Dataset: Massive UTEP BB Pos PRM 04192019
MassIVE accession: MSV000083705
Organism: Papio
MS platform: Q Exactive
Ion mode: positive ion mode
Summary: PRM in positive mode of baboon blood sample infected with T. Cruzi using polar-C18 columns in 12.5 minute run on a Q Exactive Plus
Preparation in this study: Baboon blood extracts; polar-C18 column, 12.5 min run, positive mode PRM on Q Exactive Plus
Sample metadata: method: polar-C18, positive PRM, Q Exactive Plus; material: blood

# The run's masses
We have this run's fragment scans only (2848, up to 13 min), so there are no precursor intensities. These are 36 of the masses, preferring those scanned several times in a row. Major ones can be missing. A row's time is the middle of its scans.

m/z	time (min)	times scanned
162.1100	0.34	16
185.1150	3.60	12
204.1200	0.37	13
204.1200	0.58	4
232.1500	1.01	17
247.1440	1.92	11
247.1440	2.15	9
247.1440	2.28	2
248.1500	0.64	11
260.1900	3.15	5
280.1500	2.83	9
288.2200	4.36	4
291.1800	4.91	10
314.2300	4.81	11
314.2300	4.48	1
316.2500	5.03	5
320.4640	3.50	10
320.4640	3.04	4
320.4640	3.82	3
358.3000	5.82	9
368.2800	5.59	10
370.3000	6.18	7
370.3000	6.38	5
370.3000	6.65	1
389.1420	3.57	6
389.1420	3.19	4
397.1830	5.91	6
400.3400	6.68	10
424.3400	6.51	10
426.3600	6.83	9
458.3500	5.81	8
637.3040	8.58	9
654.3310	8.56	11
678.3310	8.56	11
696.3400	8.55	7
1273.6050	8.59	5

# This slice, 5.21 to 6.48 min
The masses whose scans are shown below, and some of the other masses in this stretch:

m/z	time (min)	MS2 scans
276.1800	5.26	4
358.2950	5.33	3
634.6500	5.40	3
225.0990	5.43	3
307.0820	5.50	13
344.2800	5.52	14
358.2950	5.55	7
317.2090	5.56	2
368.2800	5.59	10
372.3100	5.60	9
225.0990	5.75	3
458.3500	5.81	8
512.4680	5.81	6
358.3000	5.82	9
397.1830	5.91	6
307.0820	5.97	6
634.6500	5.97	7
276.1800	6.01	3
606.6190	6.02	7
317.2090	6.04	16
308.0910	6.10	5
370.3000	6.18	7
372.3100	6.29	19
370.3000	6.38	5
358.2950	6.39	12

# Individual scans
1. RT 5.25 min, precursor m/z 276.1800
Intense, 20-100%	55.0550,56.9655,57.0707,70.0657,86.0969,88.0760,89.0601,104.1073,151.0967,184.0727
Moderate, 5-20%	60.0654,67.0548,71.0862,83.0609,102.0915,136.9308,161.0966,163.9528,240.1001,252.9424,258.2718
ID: By mass alone: 104.1073 C5H14NO+, 89.0601 C4H9O2+, 88.0760 C4H10NO+, 86.0969 C5H12N+, 83.0609 C4H7N2+, 71.0862 C5H11+, 70.0657 C4H8N+, 67.0548 C5H7+, 57.0707 C4H9+, 55.0550 C4H7+. No confident formula. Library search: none.

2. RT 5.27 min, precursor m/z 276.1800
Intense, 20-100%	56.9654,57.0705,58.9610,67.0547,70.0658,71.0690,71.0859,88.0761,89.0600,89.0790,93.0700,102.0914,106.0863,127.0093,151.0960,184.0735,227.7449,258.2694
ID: Ion formula probably C13H26NO5+. This scan alone may not settle the call.
Peak formulas, by exact mass: 57.0705 C4H9+; 67.0547 C5H7+; 71.0859 C5H11+; 89.0600 C4H9O2+ loss of C9H17NO3; 93.0700 C7H9+; 151.0960 C6H15O4+ loss of C7H11NO

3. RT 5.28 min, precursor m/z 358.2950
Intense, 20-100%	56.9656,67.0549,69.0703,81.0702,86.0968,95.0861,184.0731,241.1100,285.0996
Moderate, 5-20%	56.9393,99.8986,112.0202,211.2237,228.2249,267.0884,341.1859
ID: By mass alone: 95.0861 C7H11+, 86.0968 C5H12N+, 81.0702 C6H9+, 69.0703 C5H9+, 67.0549 C5H7+. No confident formula. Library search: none.

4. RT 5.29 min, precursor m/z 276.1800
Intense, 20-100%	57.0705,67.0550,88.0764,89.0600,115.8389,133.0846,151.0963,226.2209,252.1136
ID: Ion formula probably C13H26NO5+.
Possible structures for C13H27NO6 [M+H-H2O]+ (probability): CC(C)(C)OC(=O)NCCOCCOCCOCCO, p=16%; other, p=84%
Peak formulas, by exact mass: 57.0705 C4H9+; 67.0550 C5H7+; 88.0764 C4H10NO+ loss of C9H16O4; 89.0600 C4H9O2+ loss of C9H17NO3; 151.0963 C6H15O4+ loss of C7H11NO

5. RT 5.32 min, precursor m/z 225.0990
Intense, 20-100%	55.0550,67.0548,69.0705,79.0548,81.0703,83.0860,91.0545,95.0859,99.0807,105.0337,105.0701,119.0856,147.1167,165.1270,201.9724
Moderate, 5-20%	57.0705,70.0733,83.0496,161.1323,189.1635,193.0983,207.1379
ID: By mass alone: 119.0856 C9H11+, 105.0701 C8H9+, 95.0859 C7H11+, 91.0545 C7H7+, 83.0860 C6H11+, 81.0703 C6H9+, 79.0548 C6H7+, 69.0705 C5H9+, 67.0548 C5H7+, 57.0705 C4H9+, 55.0550 C4H7+. No confident formula. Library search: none.

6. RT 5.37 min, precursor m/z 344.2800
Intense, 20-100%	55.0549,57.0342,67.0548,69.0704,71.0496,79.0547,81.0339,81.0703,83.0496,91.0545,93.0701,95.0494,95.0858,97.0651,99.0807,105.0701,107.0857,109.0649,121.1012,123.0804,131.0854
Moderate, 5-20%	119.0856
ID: Ion formula probably C19H38NO4+.
Peak formulas, by exact mass: 55.0549 C4H7+; 57.0342 C3H5O+; 67.0548 C5H7+; 69.0704 C5H9+; 71.0496 C4H7O+; 79.0547 C6H7+; 81.0339 C5H5O+; 81.0703 C6H9+; 83.0496 C5H7O+; 91.0545 C7H7+; 93.0701 C7H9+; 95.0494 C6H7O+; 95.0858 C7H11+; 97.0651 C6H9O+; 99.0807 C6H11O+; 105.0701 C8H9+; 107.0857 C8H11+; 109.0649 C7H9O+; 119.0856 C9H11+; 121.1012 C9H13+; 123.0804 C8H11O+; 131.0854 C10H11+

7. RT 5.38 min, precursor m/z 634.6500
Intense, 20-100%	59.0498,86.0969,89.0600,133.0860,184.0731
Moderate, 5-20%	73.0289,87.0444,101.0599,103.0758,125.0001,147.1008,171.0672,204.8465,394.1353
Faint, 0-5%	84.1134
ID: By mass alone: 89.0600 C4H9O2+, 87.0444 C4H7O2+, 86.0969 C5H12N+, 73.0289 C3H5O2+, 59.0498 C3H7O+. No confident formula. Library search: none.

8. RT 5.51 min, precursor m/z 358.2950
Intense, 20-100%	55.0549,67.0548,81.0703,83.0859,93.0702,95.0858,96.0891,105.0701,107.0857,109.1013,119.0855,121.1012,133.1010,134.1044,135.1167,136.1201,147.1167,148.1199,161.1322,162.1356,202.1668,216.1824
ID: Ion formula probably C20H40NO4+. This scan alone may not settle the call.
Peak formulas, by exact mass: 55.0549 C4H7+; 67.0548 C5H7+; 81.0703 C6H9+; 83.0859 C6H11+; 93.0702 C7H9+; 95.0858 C7H11+; 105.0701 C8H9+; 107.0857 C8H11+; 109.1013 C8H13+; 119.0855 C9H11+; 121.1012 C9H13+; 133.1010 C10H13+; 135.1167 C10H15+; 147.1167 C11H15+; 161.1322 C12H17+

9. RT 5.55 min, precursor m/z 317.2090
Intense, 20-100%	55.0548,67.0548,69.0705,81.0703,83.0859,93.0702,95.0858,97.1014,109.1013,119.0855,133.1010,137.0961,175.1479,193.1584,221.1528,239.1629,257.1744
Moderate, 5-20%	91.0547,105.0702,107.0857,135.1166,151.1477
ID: Likely formula C20H28O3 ([M+H]+, ion C20H29O3+). This scan alone may not settle the call.
Peak formulas, by exact mass: 55.0548 C4H7+; 67.0548 C5H7+; 69.0705 C5H9+; 81.0703 C6H9+; 83.0859 C6H11+; 91.0547 C7H7+; 93.0702 C7H9+; 95.0858 C7H11+; 97.1014 C7H13+; 105.0702 C8H9+; 107.0857 C8H11+; 109.1013 C8H13+; 119.0855 C9H11+ loss of C11H18O3; 133.1010 C10H13+ loss of C10H16O3; 135.1166 C10H15+ loss of C10H14O3; 137.0961 C9H13O+ loss of C11H16O2; 151.1477 C11H19+ loss of C9H10O3; 175.1479 C13H19+ loss of C7H10O3; 193.1584 C13H21O+ loss of C7H8O2; 221.1528 C14H21O2+ loss of C6H8O; 239.1629 C14H23O3+ loss of C6H6

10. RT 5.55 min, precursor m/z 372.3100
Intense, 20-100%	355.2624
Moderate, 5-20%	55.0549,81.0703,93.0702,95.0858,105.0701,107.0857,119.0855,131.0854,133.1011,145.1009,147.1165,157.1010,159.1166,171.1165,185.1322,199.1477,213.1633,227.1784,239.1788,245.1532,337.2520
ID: Ion formula probably C21H42NO4+. This scan alone may not settle the call. Much of the strong signal is not assigned to this ion.

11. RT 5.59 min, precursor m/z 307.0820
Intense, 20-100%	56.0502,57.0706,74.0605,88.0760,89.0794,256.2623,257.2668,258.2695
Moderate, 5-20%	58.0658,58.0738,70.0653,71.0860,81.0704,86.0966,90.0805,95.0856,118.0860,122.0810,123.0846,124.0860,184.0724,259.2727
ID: By mass alone: 122.0810 C4H12NO3+, 118.0860 C5H12NO2+, 95.0856 C7H11+, 88.0760 C4H10NO+, 86.0966 C5H12N+, 81.0704 C6H9+, 74.0605 C3H8NO+, 71.0860 C5H11+, 70.0653 C4H8N+, 58.0658 C3H8N+, 57.0706 C4H9+, 56.0502 C3H6N+. No confident formula. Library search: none.

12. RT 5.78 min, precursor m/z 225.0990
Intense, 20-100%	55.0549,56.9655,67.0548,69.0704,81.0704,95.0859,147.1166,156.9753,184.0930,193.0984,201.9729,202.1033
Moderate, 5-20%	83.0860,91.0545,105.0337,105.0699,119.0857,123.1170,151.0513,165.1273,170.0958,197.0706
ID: By mass alone: 119.0857 C9H11+, 95.0859 C7H11+, 91.0545 C7H7+, 83.0860 C6H11+, 81.0704 C6H9+, 69.0704 C5H9+, 67.0548 C5H7+, 55.0549 C4H7+. No confident formula. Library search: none.

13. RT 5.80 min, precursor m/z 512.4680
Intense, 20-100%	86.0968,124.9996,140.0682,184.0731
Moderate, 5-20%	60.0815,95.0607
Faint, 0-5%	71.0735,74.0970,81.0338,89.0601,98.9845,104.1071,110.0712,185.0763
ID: By mass alone: 95.0607 C5H7N2+, 86.0968 C5H12N+, 60.0815 C3H10N+. No confident formula. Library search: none.

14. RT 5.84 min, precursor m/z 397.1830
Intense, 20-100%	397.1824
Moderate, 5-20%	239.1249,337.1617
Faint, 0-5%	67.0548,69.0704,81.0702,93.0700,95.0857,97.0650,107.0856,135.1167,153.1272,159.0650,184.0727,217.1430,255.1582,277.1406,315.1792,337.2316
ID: Likely formula C18H30O8 ([M+Na]+, ion C18H30NaO8+).
Peak formulas, by exact mass: 67.0548 C5H7+; 69.0704 C5H9+; 81.0702 C6H9+; 93.0700 C7H9+; 95.0857 C7H11+; 97.0650 C6H9O+; 107.0856 C8H11+; 135.1167 C10H15+; 153.1272 C10H17O+; 159.0650 C7H11O4+; 217.1430 C11H21O4+ loss of C7H9NaO4; 239.1249 C11H20NaO4+ loss of C7H10O4; 277.1406 C14H22NaO4+ loss of C4H8O4; 337.1617 C16H26NaO6+ loss of C2H4O2; 397.1824 precursor

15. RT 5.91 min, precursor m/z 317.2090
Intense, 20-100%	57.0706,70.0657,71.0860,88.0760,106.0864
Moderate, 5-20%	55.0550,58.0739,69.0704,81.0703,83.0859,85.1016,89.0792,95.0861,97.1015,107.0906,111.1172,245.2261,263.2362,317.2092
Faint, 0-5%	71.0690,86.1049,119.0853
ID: By mass alone: 111.1172 C8H15+, 106.0864 C4H12NO2+, 97.1015 C7H13+, 95.0861 C7H11+, 88.0760 C4H10NO+, 85.1016 C6H13+, 83.0859 C6H11+, 81.0703 C6H9+, 71.0860 C5H11+, 70.0657 C4H8N+, 69.0704 C5H9+, 57.0706 C4H9+, 55.0550 C4H7+. No confident formula. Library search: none.

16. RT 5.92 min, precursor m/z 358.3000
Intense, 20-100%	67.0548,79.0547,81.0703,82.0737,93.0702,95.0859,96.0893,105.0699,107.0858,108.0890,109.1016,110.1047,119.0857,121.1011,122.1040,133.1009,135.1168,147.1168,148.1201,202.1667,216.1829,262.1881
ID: By mass alone: 119.0857 C9H11+, 109.1016 C8H13+, 107.0858 C8H11+, 105.0699 C8H9+, 95.0859 C7H11+, 93.0702 C7H9+, 81.0703 C6H9+, 79.0547 C6H7+, 67.0548 C5H7+. No confident formula. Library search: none.

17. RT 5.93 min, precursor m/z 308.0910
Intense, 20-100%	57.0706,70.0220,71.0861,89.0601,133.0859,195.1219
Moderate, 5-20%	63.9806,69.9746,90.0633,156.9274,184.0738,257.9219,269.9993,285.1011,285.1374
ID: Ion formula probably C16H15NNaO4+. This ion alone may not settle the call.

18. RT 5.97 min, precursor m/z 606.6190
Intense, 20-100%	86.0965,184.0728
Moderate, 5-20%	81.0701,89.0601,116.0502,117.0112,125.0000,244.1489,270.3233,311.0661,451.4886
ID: By mass alone: 116.0502 C8H6N+, 89.0601 C4H9O2+, 86.0965 C5H12N+, 81.0701 C6H9+. No confident formula. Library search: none.

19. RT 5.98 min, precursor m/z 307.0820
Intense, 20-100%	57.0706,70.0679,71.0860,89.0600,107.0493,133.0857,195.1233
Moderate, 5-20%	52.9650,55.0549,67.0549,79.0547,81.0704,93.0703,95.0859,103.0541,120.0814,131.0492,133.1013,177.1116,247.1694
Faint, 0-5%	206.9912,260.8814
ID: Ion formula probably C15H15O7+. This spectrum alone may not be enough to confirm it.
Peak formulas, by exact mass: 55.0549 C4H7+; 57.0706 C4H9+; 67.0549 C5H7+; 79.0547 C6H7+; 81.0704 C6H9+; 89.0600 C4H9O2+; 93.0703 C7H9+; 95.0859 C7H11+; 103.0541 C8H7+; 107.0493 C7H7O+; 131.0492 C9H7O+ loss of C6H8O6

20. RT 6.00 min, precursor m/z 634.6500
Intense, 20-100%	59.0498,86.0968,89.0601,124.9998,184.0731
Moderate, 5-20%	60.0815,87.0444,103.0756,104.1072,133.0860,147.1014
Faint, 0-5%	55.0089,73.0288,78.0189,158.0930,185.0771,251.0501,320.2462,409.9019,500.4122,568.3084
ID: By mass alone: 104.1072 C5H14NO+, 89.0601 C4H9O2+, 87.0444 C4H7O2+, 86.0968 C5H12N+, 60.0815 C3H10N+, 59.0498 C3H7O+. No confident formula. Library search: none.

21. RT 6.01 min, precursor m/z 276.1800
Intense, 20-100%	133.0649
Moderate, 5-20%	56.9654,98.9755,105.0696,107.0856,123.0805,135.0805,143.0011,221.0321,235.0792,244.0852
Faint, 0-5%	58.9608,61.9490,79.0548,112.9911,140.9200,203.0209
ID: Ion formula probably C13H26NO5+. This scan alone may not settle the call.
Peak formulas, by exact mass: 79.0548 C6H7+; 105.0696 C8H9+; 107.0856 C8H11+; 123.0805 C8H11O+; 133.0649 C9H9O+; 135.0805 C9H11O+

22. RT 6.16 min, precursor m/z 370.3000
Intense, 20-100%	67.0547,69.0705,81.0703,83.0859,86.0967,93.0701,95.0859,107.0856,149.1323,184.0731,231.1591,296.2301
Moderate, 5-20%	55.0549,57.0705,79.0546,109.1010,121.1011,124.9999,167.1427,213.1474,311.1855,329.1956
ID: By mass alone: 107.0856 C8H11+, 95.0859 C7H11+, 93.0701 C7H9+, 86.0967 C5H12N+, 83.0859 C6H11+, 81.0703 C6H9+, 79.0546 C6H7+, 69.0705 C5H9+, 67.0547 C5H7+, 57.0705 C4H9+, 55.0549 C4H7+. No confident formula. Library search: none.

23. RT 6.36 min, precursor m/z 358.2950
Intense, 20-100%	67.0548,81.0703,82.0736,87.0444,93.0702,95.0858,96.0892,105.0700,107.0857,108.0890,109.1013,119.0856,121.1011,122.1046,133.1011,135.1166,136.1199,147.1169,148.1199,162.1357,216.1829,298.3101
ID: The ion is C20H40NO4+. This scan alone may not settle the call.
Peak formulas, by exact mass: 67.0548 C5H7+; 81.0703 C6H9+; 87.0444 C4H7O2+; 93.0702 C7H9+; 95.0858 C7H11+; 105.0700 C8H9+; 107.0857 C8H11+; 109.1013 C8H13+; 119.0856 C9H11+; 121.1011 C9H13+; 133.1011 C10H13+; 135.1166 C10H15+; 147.1169 C11H15+

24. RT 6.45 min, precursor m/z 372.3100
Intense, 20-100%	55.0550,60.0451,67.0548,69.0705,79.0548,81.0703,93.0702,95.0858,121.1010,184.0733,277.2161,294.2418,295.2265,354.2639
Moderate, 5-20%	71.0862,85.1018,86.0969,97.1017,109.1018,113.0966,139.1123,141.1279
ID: Formula candidates: C21H42NO4+, score 0.71. Assuming C21H42NO4+: peaks explained: 295.2265 C18H31O3+, 294.2418 C18H32NO2+, 277.2161 C18H29O2+, 141.1279 C9H17O+, 139.1123 C9H15O+, 121.1010 C9H13+, 113.0966 C7H13O+, 109.1018 C8H13+, 97.1017 C7H13+, 95.0858 C7H11+, 93.0702 C7H9+, 85.1018 C6H13+, 81.0703 C6H9+, 79.0548 C6H7+, 71.0862 C5H11+, 69.0705 C5H9+, 67.0548 C5H7+, 55.0550 C4H7+. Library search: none.

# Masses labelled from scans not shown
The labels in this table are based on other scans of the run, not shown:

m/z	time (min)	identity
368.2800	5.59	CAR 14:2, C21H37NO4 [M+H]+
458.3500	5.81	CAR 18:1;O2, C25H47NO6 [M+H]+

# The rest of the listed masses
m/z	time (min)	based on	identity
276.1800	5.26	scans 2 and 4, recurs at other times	tentatively C13H26NO5+ (perhaps background, or a peak's tail)
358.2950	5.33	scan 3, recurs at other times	unknown (perhaps background, or a peak's tail)
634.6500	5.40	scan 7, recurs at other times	unknown (perhaps background, or a peak's tail)
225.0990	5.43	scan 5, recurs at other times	unknown (perhaps background, or a peak's tail)
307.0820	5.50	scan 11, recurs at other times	unknown (perhaps background, or a peak's tail)
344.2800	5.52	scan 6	tentatively C19H38NO4+
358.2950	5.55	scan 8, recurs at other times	tentatively C20H40NO4+ (perhaps background, or a peak's tail)
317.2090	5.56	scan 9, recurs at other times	probably C20H28O3 [M+H]+ (perhaps background, or a peak's tail)
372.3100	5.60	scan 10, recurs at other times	tentatively C21H42NO4+ (the spectrum may be mixed) (perhaps background, or a peak's tail)
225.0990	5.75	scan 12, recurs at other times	unknown (perhaps background, or a peak's tail)
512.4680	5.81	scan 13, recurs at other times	unknown (perhaps background, or a peak's tail)
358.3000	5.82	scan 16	unknown
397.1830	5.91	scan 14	probably C18H30O8 [M+Na]+
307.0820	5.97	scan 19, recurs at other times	tentatively C15H15O7+ (perhaps background, or a peak's tail)
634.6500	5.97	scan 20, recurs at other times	unknown (perhaps background, or a peak's tail)
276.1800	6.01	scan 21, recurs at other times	tentatively C13H26NO5+ (perhaps background, or a peak's tail)
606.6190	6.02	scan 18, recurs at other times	unknown (perhaps background, or a peak's tail)
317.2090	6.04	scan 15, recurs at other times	unknown (perhaps background, or a peak's tail)
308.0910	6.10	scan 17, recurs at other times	tentatively C16H15NNaO4+ (perhaps background, or a peak's tail)
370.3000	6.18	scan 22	unknown
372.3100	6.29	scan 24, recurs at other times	unknown (perhaps background, or a peak's tail)
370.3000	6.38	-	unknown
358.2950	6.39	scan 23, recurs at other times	probably C20H40NO4+ (perhaps background, or a peak's tail)